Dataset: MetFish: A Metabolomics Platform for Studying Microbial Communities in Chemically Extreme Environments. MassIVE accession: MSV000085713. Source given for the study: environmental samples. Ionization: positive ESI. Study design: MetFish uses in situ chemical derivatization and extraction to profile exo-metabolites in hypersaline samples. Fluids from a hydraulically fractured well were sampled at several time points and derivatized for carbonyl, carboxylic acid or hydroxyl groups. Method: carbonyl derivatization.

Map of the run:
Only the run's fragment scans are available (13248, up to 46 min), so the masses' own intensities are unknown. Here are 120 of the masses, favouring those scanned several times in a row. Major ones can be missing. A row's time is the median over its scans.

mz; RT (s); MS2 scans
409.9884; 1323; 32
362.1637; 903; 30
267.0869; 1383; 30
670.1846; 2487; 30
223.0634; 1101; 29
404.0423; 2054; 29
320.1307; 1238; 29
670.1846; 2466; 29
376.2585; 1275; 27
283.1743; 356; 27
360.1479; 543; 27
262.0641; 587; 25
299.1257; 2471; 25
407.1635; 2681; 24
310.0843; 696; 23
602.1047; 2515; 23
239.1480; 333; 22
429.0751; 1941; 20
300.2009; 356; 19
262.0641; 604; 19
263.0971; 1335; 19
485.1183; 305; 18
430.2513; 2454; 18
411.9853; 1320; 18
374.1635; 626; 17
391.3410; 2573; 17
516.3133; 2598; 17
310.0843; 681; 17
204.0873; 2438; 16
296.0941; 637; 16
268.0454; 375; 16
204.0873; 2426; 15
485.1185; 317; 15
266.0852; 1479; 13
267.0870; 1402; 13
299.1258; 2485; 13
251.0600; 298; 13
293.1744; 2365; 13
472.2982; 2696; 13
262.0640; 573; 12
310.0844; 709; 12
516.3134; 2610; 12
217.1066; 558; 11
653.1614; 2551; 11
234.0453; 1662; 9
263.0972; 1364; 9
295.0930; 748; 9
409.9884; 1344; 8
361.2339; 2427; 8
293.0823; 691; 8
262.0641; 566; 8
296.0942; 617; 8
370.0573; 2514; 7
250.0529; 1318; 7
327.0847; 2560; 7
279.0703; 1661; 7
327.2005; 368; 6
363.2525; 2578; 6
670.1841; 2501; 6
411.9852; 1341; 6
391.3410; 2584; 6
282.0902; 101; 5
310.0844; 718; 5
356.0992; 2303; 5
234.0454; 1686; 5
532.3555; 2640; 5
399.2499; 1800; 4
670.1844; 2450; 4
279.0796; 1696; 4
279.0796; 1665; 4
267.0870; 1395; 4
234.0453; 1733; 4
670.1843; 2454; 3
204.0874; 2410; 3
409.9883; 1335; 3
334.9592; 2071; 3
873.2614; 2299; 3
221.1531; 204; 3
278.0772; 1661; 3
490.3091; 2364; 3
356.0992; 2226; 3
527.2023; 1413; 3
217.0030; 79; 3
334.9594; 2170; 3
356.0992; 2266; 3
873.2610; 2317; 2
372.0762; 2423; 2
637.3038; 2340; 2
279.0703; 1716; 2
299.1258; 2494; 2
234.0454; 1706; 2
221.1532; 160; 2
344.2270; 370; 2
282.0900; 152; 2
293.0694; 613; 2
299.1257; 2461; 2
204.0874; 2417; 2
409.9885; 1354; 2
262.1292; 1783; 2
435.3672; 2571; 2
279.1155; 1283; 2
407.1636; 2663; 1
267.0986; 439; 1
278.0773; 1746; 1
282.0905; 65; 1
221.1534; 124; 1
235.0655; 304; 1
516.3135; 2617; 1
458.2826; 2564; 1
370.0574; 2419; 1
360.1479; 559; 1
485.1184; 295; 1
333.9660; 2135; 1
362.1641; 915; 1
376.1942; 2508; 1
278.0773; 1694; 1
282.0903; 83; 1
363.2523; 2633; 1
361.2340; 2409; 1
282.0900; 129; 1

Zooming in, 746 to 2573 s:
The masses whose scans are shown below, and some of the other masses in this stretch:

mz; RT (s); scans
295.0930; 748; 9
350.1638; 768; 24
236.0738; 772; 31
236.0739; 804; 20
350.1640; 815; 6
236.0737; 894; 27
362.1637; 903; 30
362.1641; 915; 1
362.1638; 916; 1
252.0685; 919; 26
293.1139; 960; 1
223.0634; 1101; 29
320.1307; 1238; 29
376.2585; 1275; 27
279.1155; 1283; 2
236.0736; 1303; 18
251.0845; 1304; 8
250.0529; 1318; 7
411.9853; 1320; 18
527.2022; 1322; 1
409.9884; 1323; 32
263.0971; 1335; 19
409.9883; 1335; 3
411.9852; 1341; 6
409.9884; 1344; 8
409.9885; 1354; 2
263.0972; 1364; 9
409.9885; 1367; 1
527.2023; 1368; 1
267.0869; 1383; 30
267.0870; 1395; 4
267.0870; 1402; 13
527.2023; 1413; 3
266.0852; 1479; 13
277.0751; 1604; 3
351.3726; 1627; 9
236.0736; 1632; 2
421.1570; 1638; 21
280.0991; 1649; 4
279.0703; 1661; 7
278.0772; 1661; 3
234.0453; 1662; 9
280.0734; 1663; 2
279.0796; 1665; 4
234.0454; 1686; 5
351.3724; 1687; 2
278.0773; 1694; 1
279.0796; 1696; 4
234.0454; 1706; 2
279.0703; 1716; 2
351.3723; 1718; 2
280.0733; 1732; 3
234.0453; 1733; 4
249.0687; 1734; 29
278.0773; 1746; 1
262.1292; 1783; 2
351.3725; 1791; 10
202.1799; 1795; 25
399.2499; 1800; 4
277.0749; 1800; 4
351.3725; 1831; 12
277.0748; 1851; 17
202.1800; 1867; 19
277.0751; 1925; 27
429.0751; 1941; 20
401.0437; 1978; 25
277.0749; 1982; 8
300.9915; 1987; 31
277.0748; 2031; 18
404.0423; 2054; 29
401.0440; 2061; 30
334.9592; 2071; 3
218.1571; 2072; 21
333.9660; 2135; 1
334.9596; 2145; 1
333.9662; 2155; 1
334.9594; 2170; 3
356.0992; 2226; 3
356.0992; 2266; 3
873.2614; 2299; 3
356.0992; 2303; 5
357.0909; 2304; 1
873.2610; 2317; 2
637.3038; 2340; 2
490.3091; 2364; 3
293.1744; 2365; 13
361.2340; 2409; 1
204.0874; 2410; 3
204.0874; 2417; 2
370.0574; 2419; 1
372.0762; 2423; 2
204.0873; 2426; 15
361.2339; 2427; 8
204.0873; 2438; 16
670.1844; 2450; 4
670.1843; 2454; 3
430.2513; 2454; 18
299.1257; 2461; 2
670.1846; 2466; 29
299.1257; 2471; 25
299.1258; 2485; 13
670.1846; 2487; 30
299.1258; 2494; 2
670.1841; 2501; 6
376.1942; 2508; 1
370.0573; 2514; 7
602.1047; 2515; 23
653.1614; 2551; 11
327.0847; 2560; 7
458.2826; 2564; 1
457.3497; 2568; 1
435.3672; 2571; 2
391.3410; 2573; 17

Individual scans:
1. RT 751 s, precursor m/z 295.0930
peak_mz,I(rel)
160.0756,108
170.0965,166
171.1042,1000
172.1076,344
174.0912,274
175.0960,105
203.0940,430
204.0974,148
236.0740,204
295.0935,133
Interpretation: Ion C13H16N3O3S+, likely [M+H]+ of C13H15N3O3S; structure open. Estimated probability 0.85. Class: Naphthalenes. What was isolated is the M+1 isotope of that ion.

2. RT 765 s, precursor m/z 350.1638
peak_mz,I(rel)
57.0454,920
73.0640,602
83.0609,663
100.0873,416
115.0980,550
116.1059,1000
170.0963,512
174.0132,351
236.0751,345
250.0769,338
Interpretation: Best ion formula, uncertain: C16H24N5O2S+. Estimated probability 0.76.
Peak assignments: 57.0454 C2H5N2+ | 83.0609 C4H7N2+ | 100.0873 C4H10N3+ | 115.0980 C4H11N4+ | 170.0963 C12H12N+ | 236.0751 C12H14NO2S+ | 250.0769 C10H12N5OS+

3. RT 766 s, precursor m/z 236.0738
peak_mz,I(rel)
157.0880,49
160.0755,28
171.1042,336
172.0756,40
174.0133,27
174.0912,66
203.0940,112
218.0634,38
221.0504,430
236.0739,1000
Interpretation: Ion formula C12H14NO2S+; adduct and structure open. Estimated probability 1.00. Class: Naphthalenes. Possibly formed in the source.
Peak assignments: 160.0755 C10H10NO+ | 172.0756 C11H10NO+ | 174.0912 C11H12NO+ | 203.0940 C12H13NO2+• | 218.0634 C12H12NOS+ | 236.0739 precursor

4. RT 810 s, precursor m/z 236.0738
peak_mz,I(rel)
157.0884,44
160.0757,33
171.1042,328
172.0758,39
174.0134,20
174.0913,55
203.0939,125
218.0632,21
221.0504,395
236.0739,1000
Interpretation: Ion formula C12H14NO2S+; adduct and structure open. Estimated probability 1.00. Class: Naphthalenes. Possibly formed in the source.
Peak assignments: 157.0884 C11H11N+• | 160.0757 C10H10NO+ | 172.0758 C11H10NO+ | 174.0913 C11H12NO+ | 203.0939 C12H13NO2+• | 236.0739 precursor

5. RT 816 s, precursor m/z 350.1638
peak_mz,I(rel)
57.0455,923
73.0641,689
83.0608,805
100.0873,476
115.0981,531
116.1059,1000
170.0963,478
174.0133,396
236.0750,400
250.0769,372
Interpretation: Best ion formula, uncertain: C16H24N5O2S+. Estimated probability 0.76.
Peak assignments: 57.0455 C2H5N2+ | 83.0608 C4H7N2+ | 100.0873 C4H10N3+ | 115.0981 C4H11N4+ | 170.0963 C12H12N+ | 236.0750 C12H14NO2S+ | 250.0769 C10H12N5OS+

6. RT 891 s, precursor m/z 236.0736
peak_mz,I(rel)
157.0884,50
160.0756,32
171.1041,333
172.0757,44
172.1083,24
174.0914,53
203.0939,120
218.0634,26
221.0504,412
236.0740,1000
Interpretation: Ion formula C12H14NO2S+; adduct and structure open. Estimated probability 1.00. Class: Naphthalenes. Possibly formed in the source.
Peak assignments: 157.0884 C11H11N+• | 160.0756 C10H10NO+ | 172.0757 C11H10NO+ | 174.0914 C11H12NO+ | 203.0939 C12H13NO2+• | 218.0634 C12H12NOS+ | 236.0740 precursor

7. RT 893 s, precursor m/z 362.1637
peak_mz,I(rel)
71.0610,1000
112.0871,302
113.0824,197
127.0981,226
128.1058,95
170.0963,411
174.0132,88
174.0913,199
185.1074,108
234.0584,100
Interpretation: Best ion formula, uncertain: C17H24N5O2S+. Estimated probability 0.66.
Peak assignments: 71.0610 C3H7N2+ | 112.0871 C5H10N3+ | 113.0824 C4H9N4+ | 127.0981 C5H11N4+ | 170.0963 C12H12N+ | 174.0913 C11H12NO+ | 185.1074 C12H13N2+ | 234.0584 C12H12NO2S+

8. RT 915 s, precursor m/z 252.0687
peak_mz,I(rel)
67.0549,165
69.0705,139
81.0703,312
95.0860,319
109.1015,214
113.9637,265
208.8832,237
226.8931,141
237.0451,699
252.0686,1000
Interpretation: Ion formula C12H14NO3S+; adduct and structure open. This scan alone may not settle the call.

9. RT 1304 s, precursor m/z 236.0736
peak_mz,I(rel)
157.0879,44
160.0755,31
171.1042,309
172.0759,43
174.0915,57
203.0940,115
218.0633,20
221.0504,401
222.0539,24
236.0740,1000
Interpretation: Ion formula C12H14NO2S+; adduct and structure open. Estimated probability 1.00. Class: Naphthalenes.
Peak assignments: 160.0755 C10H10NO+ | 172.0759 C11H10NO+ | 174.0915 C11H12NO+ | 203.0940 C12H13NO2+• | 218.0633 C12H12NOS+ | 236.0740 precursor

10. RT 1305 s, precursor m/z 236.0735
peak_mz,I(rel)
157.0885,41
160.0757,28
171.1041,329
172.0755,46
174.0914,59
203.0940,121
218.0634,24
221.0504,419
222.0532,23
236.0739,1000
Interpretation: Ion formula C12H14NO2S+; adduct and structure open. Estimated probability 1.00. Class: Naphthalenes.
Peak assignments: 160.0757 C10H10NO+ | 172.0755 C11H10NO+ | 174.0914 C11H12NO+ | 203.0940 C12H13NO2+• | 218.0634 C12H12NOS+ | 236.0739 precursor

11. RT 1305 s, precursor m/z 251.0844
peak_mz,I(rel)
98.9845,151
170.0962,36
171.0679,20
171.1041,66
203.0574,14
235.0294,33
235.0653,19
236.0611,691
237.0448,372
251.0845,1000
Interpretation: Ion formula C12H15N2O2S+; adduct and structure open. This scan alone may not settle the call.

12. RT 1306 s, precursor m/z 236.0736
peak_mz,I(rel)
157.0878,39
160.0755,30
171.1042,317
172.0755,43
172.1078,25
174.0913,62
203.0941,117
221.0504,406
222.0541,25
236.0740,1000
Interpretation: Ion formula C12H14NO2S+; adduct and structure open. Estimated probability 1.00. Class: Naphthalenes.
Peak assignments: 160.0755 C10H10NO+ | 172.0755 C11H10NO+ | 174.0913 C11H12NO+ | 203.0941 C12H13NO2+• | 236.0740 precursor

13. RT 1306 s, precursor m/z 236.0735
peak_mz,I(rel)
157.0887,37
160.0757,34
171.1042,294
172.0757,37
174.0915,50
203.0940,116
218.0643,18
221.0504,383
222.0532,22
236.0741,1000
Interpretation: Tentatively 5-(dimethylamino)naphthalene-1-sulfinic acid, CN(C)c1cccc2c(S(=O)O)cccc12 (C12H13NO2S, [M+H]+). Estimated probability 0.54. Class: Naphthalenes.
Peak assignments: 160.0757 C10H10NO+ | 172.0757 C11H10NO+ | 174.0915 C11H12NO+ | 203.0940 C12H13NO2+• | 218.0643 C12H12NOS+ | 221.0504 C11H11NO2S+• | 236.0741 precursor
Chance of each structure for C12H13NO2S [M+H]+: 5-(dimethylamino)naphthalene-1-sulfinic acid, CN(C)c1cccc2c(S(=O)O)cccc12 54% | other 46%

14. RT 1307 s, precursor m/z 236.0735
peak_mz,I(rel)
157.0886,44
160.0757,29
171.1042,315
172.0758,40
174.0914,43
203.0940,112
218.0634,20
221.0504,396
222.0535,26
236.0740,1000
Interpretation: Ion formula C12H14NO2S+; adduct and structure open. Estimated probability 1.00. Class: Naphthalenes.
Peak assignments: 157.0886 C11H11N+• | 160.0757 C10H10NO+ | 172.0758 C11H10NO+ | 174.0914 C11H12NO+ | 203.0940 C12H13NO2+• | 218.0634 C12H12NOS+ | 236.0740 precursor

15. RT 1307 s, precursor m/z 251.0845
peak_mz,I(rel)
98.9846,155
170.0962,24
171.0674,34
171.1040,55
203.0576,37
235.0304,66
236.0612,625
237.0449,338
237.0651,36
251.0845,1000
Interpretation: Ion formula C12H15N2O2S+; adduct and structure open.

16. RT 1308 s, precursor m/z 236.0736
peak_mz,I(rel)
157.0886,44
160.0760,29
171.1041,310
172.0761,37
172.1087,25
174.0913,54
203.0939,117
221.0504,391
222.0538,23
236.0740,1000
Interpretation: Ion formula C12H14NO2S+; adduct and structure open. Estimated probability 1.00. Class: Naphthalenes.
Peak assignments: 157.0886 C11H11N+• | 160.0760 C10H10NO+ | 172.0761 C11H10NO+ | 174.0913 C11H12NO+ | 203.0939 C12H13NO2+• | 236.0740 precursor

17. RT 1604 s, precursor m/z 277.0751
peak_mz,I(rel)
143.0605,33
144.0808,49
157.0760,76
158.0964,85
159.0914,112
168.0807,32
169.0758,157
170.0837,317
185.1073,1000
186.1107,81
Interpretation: Probably not a sample metabolite as such: calcium adduct ion, CaC14H13N4+. Estimated probability 0.53.

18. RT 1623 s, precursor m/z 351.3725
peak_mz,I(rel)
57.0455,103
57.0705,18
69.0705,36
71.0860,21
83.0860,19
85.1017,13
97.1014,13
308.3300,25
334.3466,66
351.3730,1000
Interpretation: Ion C23H47N2+, likely [M+H]+ of C23H46N2; structure open. Estimated probability 0.79.
Peak assignments: 57.0455 C2H5N2+ | 57.0705 C4H9+ | 69.0705 C5H9+ | 71.0860 C5H11+ | 83.0860 C6H11+ | 85.1017 C6H13+ | 97.1014 C7H13+ | 351.3730 precursor

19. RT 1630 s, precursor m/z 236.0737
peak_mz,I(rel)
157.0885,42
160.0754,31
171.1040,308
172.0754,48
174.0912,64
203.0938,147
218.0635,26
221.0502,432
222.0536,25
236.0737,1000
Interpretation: Best ion formula, uncertain: C12H14NO2S+. Possibly formed in the source.

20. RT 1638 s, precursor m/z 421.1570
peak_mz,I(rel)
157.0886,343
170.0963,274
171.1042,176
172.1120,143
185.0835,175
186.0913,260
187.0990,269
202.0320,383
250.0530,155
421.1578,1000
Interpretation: Ion C24H25N2O3S+, likely [M+H]+ of C24H24N2O3S; structure open. Estimated probability 0.88.
Peak assignments: 157.0886 C11H11N+• | 170.0963 C12H12N+ | 172.1120 C12H14N+ | 185.0835 C12H11NO+• | 186.0913 C12H12NO+ | 187.0990 C12H13NO+• | 202.0320 C11H8NOS+ | 421.1578 precursor

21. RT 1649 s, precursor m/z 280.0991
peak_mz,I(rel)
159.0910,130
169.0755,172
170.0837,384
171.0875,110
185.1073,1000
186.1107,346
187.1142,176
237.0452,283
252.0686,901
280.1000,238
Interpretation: Best ion formula, uncertain: C14H18NO3S+. This scan alone may not settle the call.

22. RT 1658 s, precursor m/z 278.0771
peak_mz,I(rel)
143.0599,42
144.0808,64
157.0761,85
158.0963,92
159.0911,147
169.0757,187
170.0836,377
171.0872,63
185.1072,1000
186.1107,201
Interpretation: Low-mass fragments fit 144.0808 C10H10N+.

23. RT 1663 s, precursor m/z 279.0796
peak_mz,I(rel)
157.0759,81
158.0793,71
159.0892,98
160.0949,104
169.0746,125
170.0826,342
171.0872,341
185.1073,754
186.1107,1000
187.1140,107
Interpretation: Unassigned.

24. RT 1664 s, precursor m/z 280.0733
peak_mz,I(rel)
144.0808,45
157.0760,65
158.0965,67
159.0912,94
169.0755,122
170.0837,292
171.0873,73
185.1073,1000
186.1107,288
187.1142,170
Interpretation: Low-mass fragments fit 158.0965 C11H12N+, 157.0760 C10H9N2+.

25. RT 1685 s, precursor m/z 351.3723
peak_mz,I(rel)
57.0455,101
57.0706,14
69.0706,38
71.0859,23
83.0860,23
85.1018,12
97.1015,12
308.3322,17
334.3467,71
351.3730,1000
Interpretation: Ion C23H47N2+, likely [M+H]+ of C23H46N2; structure open. Estimated probability 0.79.
Peak assignments: 57.0455 C2H5N2+ | 57.0706 C4H9+ | 69.0706 C5H9+ | 71.0859 C5H11+ | 83.0860 C6H11+ | 85.1018 C6H13+ | 97.1015 C7H13+ | 308.3322 C21H42N+ | 351.3730 precursor

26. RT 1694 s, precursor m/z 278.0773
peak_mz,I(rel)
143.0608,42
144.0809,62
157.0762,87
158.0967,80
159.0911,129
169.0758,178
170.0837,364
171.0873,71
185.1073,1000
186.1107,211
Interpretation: Low-mass fragments fit 158.0967 C11H12N+, 144.0809 C10H10N+.

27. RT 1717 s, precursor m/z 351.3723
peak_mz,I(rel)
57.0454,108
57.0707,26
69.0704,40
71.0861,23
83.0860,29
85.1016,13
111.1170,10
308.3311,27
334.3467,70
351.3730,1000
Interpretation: Ion C23H47N2+, likely [M+H]+ of C23H46N2; structure open. Estimated probability 0.79.
Peak assignments: 57.0454 C2H5N2+ | 57.0707 C4H9+ | 69.0704 C5H9+ | 71.0861 C5H11+ | 83.0860 C6H11+ | 85.1016 C6H13+ | 111.1170 C8H15+ | 351.3730 precursor

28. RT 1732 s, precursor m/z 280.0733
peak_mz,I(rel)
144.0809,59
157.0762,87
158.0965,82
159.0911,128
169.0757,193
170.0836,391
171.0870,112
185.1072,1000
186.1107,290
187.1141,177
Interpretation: Low-mass fragments fit 158.0965 C11H12N+, 157.0762 C10H9N2+, 144.0809 C10H10N+.

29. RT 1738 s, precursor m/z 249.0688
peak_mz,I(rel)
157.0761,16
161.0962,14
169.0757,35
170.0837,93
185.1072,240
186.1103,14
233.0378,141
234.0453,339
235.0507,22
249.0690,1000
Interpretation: Ion C12H13N2O2S+, likely [M+H]+ of C12H12N2O2S; structure open.

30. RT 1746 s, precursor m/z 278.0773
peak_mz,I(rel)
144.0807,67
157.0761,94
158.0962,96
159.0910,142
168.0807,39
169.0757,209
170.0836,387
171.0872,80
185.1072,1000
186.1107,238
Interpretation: Low-mass fragments fit 144.0807 C10H10N+.

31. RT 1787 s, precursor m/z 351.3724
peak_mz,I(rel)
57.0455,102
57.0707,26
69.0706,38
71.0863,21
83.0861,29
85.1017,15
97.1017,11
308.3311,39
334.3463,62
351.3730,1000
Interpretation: Ion C23H47N2+, likely [M+H]+ of C23H46N2; structure open. Estimated probability 0.79.
Peak assignments: 57.0455 C2H5N2+ | 57.0707 C4H9+ | 69.0706 C5H9+ | 71.0863 C5H11+ | 83.0861 C6H11+ | 85.1017 C6H13+ | 97.1017 C7H13+ | 308.3311 C21H42N+ | 351.3730 precursor

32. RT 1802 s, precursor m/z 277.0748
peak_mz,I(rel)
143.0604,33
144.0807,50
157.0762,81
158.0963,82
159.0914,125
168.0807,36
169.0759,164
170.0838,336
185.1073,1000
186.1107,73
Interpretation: Probably not a sample metabolite as such: calcium adduct ion, CaC14H13N4+. Estimated probability 0.53.

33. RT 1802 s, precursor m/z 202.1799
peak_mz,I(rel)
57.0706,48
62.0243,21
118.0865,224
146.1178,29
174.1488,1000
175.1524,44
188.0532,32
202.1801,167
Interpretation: Tentatively ethyl N,N-dibutylcarbamate, CCCCN(CCCC)C(=O)OCC or a related isomer (C11H23NO2, [M+H]+). Estimated probability 0.52.
Peak assignments: 57.0706 C4H9+ | 118.0865 C5H12NO2+ | 174.1488 C9H20NO2+ | 202.1801 precursor
Chance of each structure for C11H23NO2 [M+H]+: ethyl N,N-dibutylcarbamate, CCCCN(CCCC)C(=O)OCC 45% | other 55%

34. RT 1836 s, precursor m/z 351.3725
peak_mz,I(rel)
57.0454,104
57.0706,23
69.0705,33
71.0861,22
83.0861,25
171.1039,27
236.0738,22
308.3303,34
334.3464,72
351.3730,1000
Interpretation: Ion C23H47N2+, likely [M+H]+ of C23H46N2; structure open. Estimated probability 0.79.
Peak assignments: 57.0454 C2H5N2+ | 57.0706 C4H9+ | 69.0705 C5H9+ | 71.0861 C5H11+ | 83.0861 C6H11+ | 351.3730 precursor

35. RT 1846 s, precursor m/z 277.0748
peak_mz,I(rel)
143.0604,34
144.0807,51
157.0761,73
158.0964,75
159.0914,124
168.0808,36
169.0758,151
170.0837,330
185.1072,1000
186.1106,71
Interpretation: Probably not a sample metabolite as such: calcium adduct ion, CaC14H13N4+. Estimated probability 0.53.

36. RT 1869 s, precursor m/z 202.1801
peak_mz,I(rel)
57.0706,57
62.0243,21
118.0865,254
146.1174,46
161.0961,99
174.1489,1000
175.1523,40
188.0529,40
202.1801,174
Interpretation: Tentatively ethyl N,N-dibutylcarbamate, CCCCN(CCCC)C(=O)OCC or a related isomer (C11H23NO2, [M+H]+). Estimated probability 0.52.
Peak assignments: 57.0706 C4H9+ | 118.0865 C5H12NO2+ | 146.1174 C7H16NO2+ | 174.1489 C9H20NO2+ | 202.1801 precursor
Chance of each structure for C11H23NO2 [M+H]+: ethyl N,N-dibutylcarbamate, CCCCN(CCCC)C(=O)OCC 33% | other 67%

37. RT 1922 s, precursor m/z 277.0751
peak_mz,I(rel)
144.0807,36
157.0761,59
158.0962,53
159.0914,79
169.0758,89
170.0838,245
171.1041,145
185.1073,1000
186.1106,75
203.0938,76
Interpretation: Probably not a sample metabolite as such: calcium adduct ion, CaC14H13N4+. Estimated probability 0.53.

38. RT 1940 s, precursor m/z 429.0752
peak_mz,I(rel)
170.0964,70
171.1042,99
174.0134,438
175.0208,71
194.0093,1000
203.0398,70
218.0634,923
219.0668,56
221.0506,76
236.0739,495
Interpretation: Best ion formula, uncertain: C21H21N2O2S3+. Estimated probability 0.60.
Peak assignments: 170.0964 C12H12N+ | 174.0134 C10H6OS+• | 194.0093 C9H8NS2+ | 218.0634 C12H12NOS+
Chance of each structure for C21H20N2O2S3 [M+H]+: CC(Sc1nc2ccccc2s1)S(=O)(=O)c1cccc2c(N(C)C)cccc12 (in silico) 14% | other 86%

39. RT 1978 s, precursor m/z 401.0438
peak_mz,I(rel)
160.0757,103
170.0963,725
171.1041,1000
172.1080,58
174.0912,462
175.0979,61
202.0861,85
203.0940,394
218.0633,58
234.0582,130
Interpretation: Ion C19H17N2O2S3+, likely [M+H]+ of C19H16N2O2S3; structure open. Estimated probability 0.88.
Peak assignments: 160.0757 C10H10NO+ | 170.0963 C12H12N+ | 174.0912 C11H12NO+ | 202.0861 C12H12NO2+ | 203.0940 C12H13NO2+•

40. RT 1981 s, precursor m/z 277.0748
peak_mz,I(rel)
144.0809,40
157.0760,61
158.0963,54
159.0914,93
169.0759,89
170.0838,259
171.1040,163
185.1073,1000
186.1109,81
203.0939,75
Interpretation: Probably not a sample metabolite as such: calcium adduct ion, CaC14H13N4+. Estimated probability 0.53.

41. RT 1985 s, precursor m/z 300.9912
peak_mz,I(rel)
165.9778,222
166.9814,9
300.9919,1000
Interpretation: Ion C14H9N2S3+, likely [M+H]+ of C14H8N2S3; structure open. Estimated probability 0.98.
Peak assignments: 165.9778 C7H4NS2+ | 300.9919 precursor
Chance of each structure for C14H8N2S3 [M+H]+: 2-(1,3-benzothiazol-2-ylsulfanyl)-1,3-benzothiazole, c1ccc2sc(Sc3nc4ccccc4s3)nc2c1 27% | 1-isothiocyanato-4-(4-isothiocyanatophenyl)sulfanylbenzene, S=C=Nc1ccc(Sc2ccc(N=C=S)cc2)cc1 6% | other 67%

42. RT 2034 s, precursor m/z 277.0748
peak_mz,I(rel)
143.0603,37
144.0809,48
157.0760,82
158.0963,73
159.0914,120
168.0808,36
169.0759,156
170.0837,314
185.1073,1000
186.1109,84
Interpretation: Probably not a sample metabolite as such: calcium adduct ion, CaC14H13N4+. Estimated probability 0.53.

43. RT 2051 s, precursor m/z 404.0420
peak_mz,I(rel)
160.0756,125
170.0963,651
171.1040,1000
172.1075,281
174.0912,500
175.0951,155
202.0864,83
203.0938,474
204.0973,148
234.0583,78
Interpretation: No annotation.

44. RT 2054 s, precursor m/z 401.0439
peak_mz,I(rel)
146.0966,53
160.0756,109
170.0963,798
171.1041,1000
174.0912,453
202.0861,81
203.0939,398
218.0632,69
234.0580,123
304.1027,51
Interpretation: Ion C19H17N2O2S3+, likely [M+H]+ of C19H16N2O2S3; structure open. Estimated probability 0.88.
Peak assignments: 146.0966 C10H12N+ | 160.0756 C10H10NO+ | 170.0963 C12H12N+ | 174.0912 C11H12NO+ | 202.0861 C12H12NO2+ | 203.0939 C12H13NO2+•

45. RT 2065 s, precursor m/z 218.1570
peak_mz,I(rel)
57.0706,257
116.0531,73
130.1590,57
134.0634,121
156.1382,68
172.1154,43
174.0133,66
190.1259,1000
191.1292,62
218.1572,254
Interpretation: Tentatively O-ethyl N,N-dibutylcarbamothioate, CCCCN(CCCC)C(=S)OCC (C11H23NOS, [M+H]+). Estimated probability 0.59. Class: Organonitrogen compounds.
Peak assignments: 57.0706 C4H9+ | 116.0531 C5H10NS+ | 130.1590 C8H20N+ | 134.0634 C5H12NOS+ | 156.1382 C9H18NO+ | 172.1154 C9H18NS+ | 190.1259 C9H20NOS+ | 218.1572 precursor
Chance of each structure for C11H23NOS [M+H]+: O-ethyl N,N-dibutylcarbamothioate, CCCCN(CCCC)C(=S)OCC 59% | Butylate, CCSC(=O)N(CC(C)C)CC(C)C 9% | O-ethyl N,N-bis(2-methylpropyl)carbamothioate, CCOC(=S)N(CC(C)C)CC(C)C 4% | S-ethyl N,N-dibutylcarbamothioate, CCCCN(CCCC)C(=O)SCC 4% | other 24%

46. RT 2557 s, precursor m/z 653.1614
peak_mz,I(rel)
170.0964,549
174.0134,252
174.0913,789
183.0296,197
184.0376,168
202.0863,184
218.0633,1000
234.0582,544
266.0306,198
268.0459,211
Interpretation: Low-mass fragments fit 170.0964 C12H12N+.

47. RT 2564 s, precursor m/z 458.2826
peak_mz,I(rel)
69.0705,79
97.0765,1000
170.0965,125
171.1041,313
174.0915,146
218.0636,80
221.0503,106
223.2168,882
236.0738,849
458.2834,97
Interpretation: Low-mass fragments fit 170.0965 C12H12N+, 97.0765 C5H9N2+, 69.0705 C5H9+.

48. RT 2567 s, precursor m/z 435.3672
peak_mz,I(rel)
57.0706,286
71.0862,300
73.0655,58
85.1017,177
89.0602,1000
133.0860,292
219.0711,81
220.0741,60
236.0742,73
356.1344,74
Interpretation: Tentatively CCCCCCCCCCCCCCOCCOCCOCCOCCOCCO or a related isomer (C24H50O6, [M+H]+). Estimated probability 0.51. Class: Organooxygen compounds.
Peak assignments: 57.0706 C4H9+ | 71.0862 C5H11+ | 73.0655 C4H9O+ | 85.1017 C6H13+

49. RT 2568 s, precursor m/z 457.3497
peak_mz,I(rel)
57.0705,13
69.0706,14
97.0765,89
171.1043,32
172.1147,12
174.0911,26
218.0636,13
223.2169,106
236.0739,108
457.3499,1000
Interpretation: Appears at about the same time as scan 48, and the two masses fit one molecule, C24H50O6, as [M+H]+ there and [M+Na]+ here. So this ion is probably C24H50NaO6+.

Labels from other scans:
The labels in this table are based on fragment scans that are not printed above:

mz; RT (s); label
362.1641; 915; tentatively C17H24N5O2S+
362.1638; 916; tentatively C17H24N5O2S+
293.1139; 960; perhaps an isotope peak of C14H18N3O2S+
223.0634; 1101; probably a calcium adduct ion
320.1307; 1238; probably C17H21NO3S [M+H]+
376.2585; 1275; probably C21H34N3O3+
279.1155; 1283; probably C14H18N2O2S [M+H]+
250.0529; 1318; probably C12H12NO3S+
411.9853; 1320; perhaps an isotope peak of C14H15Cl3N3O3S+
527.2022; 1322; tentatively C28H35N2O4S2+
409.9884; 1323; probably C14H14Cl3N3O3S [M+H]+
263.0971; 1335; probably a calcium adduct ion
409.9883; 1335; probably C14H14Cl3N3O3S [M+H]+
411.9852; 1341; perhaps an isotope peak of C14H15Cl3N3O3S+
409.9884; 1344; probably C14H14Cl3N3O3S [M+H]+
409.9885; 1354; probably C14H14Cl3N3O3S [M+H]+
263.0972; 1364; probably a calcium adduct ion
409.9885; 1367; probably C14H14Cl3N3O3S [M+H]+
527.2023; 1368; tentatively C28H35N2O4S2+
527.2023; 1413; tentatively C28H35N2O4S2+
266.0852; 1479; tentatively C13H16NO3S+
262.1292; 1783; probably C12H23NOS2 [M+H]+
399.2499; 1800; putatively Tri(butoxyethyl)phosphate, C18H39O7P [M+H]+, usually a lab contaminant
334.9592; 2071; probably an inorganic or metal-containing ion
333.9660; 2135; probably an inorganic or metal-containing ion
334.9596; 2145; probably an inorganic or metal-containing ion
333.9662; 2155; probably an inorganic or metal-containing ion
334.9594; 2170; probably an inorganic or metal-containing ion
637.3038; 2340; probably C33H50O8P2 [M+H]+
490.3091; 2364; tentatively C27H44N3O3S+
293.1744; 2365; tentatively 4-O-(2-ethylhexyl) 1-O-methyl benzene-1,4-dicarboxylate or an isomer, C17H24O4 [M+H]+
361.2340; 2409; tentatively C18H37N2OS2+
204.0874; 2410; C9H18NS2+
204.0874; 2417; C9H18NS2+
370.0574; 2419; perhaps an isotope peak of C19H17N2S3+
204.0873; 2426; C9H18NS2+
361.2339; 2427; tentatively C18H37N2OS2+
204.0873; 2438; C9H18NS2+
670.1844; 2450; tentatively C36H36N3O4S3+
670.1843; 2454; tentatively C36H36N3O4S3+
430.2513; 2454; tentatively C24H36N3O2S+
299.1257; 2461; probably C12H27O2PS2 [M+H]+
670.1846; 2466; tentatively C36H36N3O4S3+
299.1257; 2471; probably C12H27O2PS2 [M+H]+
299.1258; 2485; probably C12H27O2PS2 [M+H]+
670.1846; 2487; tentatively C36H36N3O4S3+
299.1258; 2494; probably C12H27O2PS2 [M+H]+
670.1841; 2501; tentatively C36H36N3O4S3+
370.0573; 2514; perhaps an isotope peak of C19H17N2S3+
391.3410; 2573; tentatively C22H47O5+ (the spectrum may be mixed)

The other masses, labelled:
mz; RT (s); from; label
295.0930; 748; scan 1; perhaps an isotope peak of C13H16N3O3S+
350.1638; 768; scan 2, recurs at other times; tentatively C16H24N5O2S+ (perhaps background, or a peak's tail)
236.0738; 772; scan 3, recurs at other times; C12H14NO2S+ (perhaps background, or a peak's tail)
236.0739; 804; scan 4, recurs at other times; C12H14NO2S+ (perhaps background, or a peak's tail)
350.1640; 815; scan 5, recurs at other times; tentatively C16H24N5O2S+ (perhaps background, or a peak's tail)
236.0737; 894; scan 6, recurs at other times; C12H14NO2S+ (perhaps background, or a peak's tail)
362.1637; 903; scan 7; tentatively C17H24N5O2S+
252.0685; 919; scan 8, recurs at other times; probably C12H14NO3S+ (perhaps background, or a peak's tail)
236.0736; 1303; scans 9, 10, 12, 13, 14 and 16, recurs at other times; tentatively 5-(dimethylamino)naphthalene-1-sulfinic acid, C12H13NO2S [M+H]+ (perhaps background, or a peak's tail)
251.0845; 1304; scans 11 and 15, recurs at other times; probably C12H15N2O2S+ (perhaps background, or a peak's tail)
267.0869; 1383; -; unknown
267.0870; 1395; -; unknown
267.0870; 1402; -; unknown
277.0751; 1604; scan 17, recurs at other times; probably a calcium adduct ion (perhaps background, or a peak's tail)
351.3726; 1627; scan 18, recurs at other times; probably C23H46N2 [M+H]+ (perhaps background, or a peak's tail)
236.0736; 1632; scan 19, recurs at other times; tentatively C12H14NO2S+ (perhaps background, or a peak's tail)
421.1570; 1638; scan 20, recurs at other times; probably C24H24N2O3S [M+H]+ (perhaps background, or a peak's tail)
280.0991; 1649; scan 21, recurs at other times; tentatively C14H18NO3S+ (perhaps background, or a peak's tail)
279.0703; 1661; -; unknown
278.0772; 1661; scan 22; unknown
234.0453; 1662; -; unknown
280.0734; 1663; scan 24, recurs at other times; unknown (perhaps background, or a peak's tail)
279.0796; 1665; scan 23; unknown
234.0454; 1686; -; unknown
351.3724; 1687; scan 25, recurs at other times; probably C23H46N2 [M+H]+ (perhaps background, or a peak's tail)
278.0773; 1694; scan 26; unknown
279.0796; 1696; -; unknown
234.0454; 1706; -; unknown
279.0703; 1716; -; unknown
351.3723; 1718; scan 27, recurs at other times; probably C23H46N2 [M+H]+ (perhaps background, or a peak's tail)
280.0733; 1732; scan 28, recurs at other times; unknown (perhaps background, or a peak's tail)
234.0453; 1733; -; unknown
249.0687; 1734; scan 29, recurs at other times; probably C12H12N2O2S [M+H]+ (perhaps background, or a peak's tail)
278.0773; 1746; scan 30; unknown
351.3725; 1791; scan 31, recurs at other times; probably C23H46N2 [M+H]+ (perhaps background, or a peak's tail)
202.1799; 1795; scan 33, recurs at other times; tentatively ethyl N,N-dibutylcarbamate or an isomer, C11H23NO2 [M+H]+ (perhaps background, or a peak's tail)
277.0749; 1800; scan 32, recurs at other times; probably a calcium adduct ion (perhaps background, or a peak's tail)
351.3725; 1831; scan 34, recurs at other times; probably C23H46N2 [M+H]+ (perhaps background, or a peak's tail)
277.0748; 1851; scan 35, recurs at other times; probably a calcium adduct ion (perhaps background, or a peak's tail)
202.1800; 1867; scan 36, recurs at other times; tentatively ethyl N,N-dibutylcarbamate or an isomer, C11H23NO2 [M+H]+ (perhaps background, or a peak's tail)
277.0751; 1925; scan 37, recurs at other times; probably a calcium adduct ion (perhaps background, or a peak's tail)
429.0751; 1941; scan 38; tentatively C21H21N2O2S3+
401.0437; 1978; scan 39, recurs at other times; probably C19H16N2O2S3 [M+H]+ (perhaps background, or a peak's tail)
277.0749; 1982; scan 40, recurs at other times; probably a calcium adduct ion (perhaps background, or a peak's tail)
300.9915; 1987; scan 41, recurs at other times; probably C14H8N2S3 [M+H]+ (perhaps background, or a peak's tail)
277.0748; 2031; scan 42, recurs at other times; probably a calcium adduct ion (perhaps background, or a peak's tail)
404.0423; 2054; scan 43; unknown
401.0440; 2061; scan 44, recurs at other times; probably C19H16N2O2S3 [M+H]+ (perhaps background, or a peak's tail)
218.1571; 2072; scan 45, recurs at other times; tentatively O-ethyl N,N-dibutylcarbamothioate, C11H23NOS [M+H]+ (perhaps background, or a peak's tail)
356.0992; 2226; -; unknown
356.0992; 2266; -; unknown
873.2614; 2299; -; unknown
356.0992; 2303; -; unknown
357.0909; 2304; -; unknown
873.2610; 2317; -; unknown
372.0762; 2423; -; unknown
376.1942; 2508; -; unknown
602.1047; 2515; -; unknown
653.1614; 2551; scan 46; unknown
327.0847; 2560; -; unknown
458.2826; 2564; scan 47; unknown
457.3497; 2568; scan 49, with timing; probably [M+Na]+ of the molecule that gives 435.3672 (tentatively CCCCCCCCCCCCCCOCCOCCOCCOCCOCCO or an isomer), usually a lab contaminant
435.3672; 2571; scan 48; tentatively CCCCCCCCCCCCCCOCCOCCOCCOCCOCCO or an isomer, C24H50O6 [M+H]+, usually a lab contaminant

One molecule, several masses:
- At 2571 s, 2 masses probably come from one molecule, tentatively CCCCCCCCCCCCCCOCCOCCOCCOCCOCCO or an isomer (C24H50O6), usually a lab contaminant: 435.3672 [M+H]+ and 457.3497 [M+Na]+.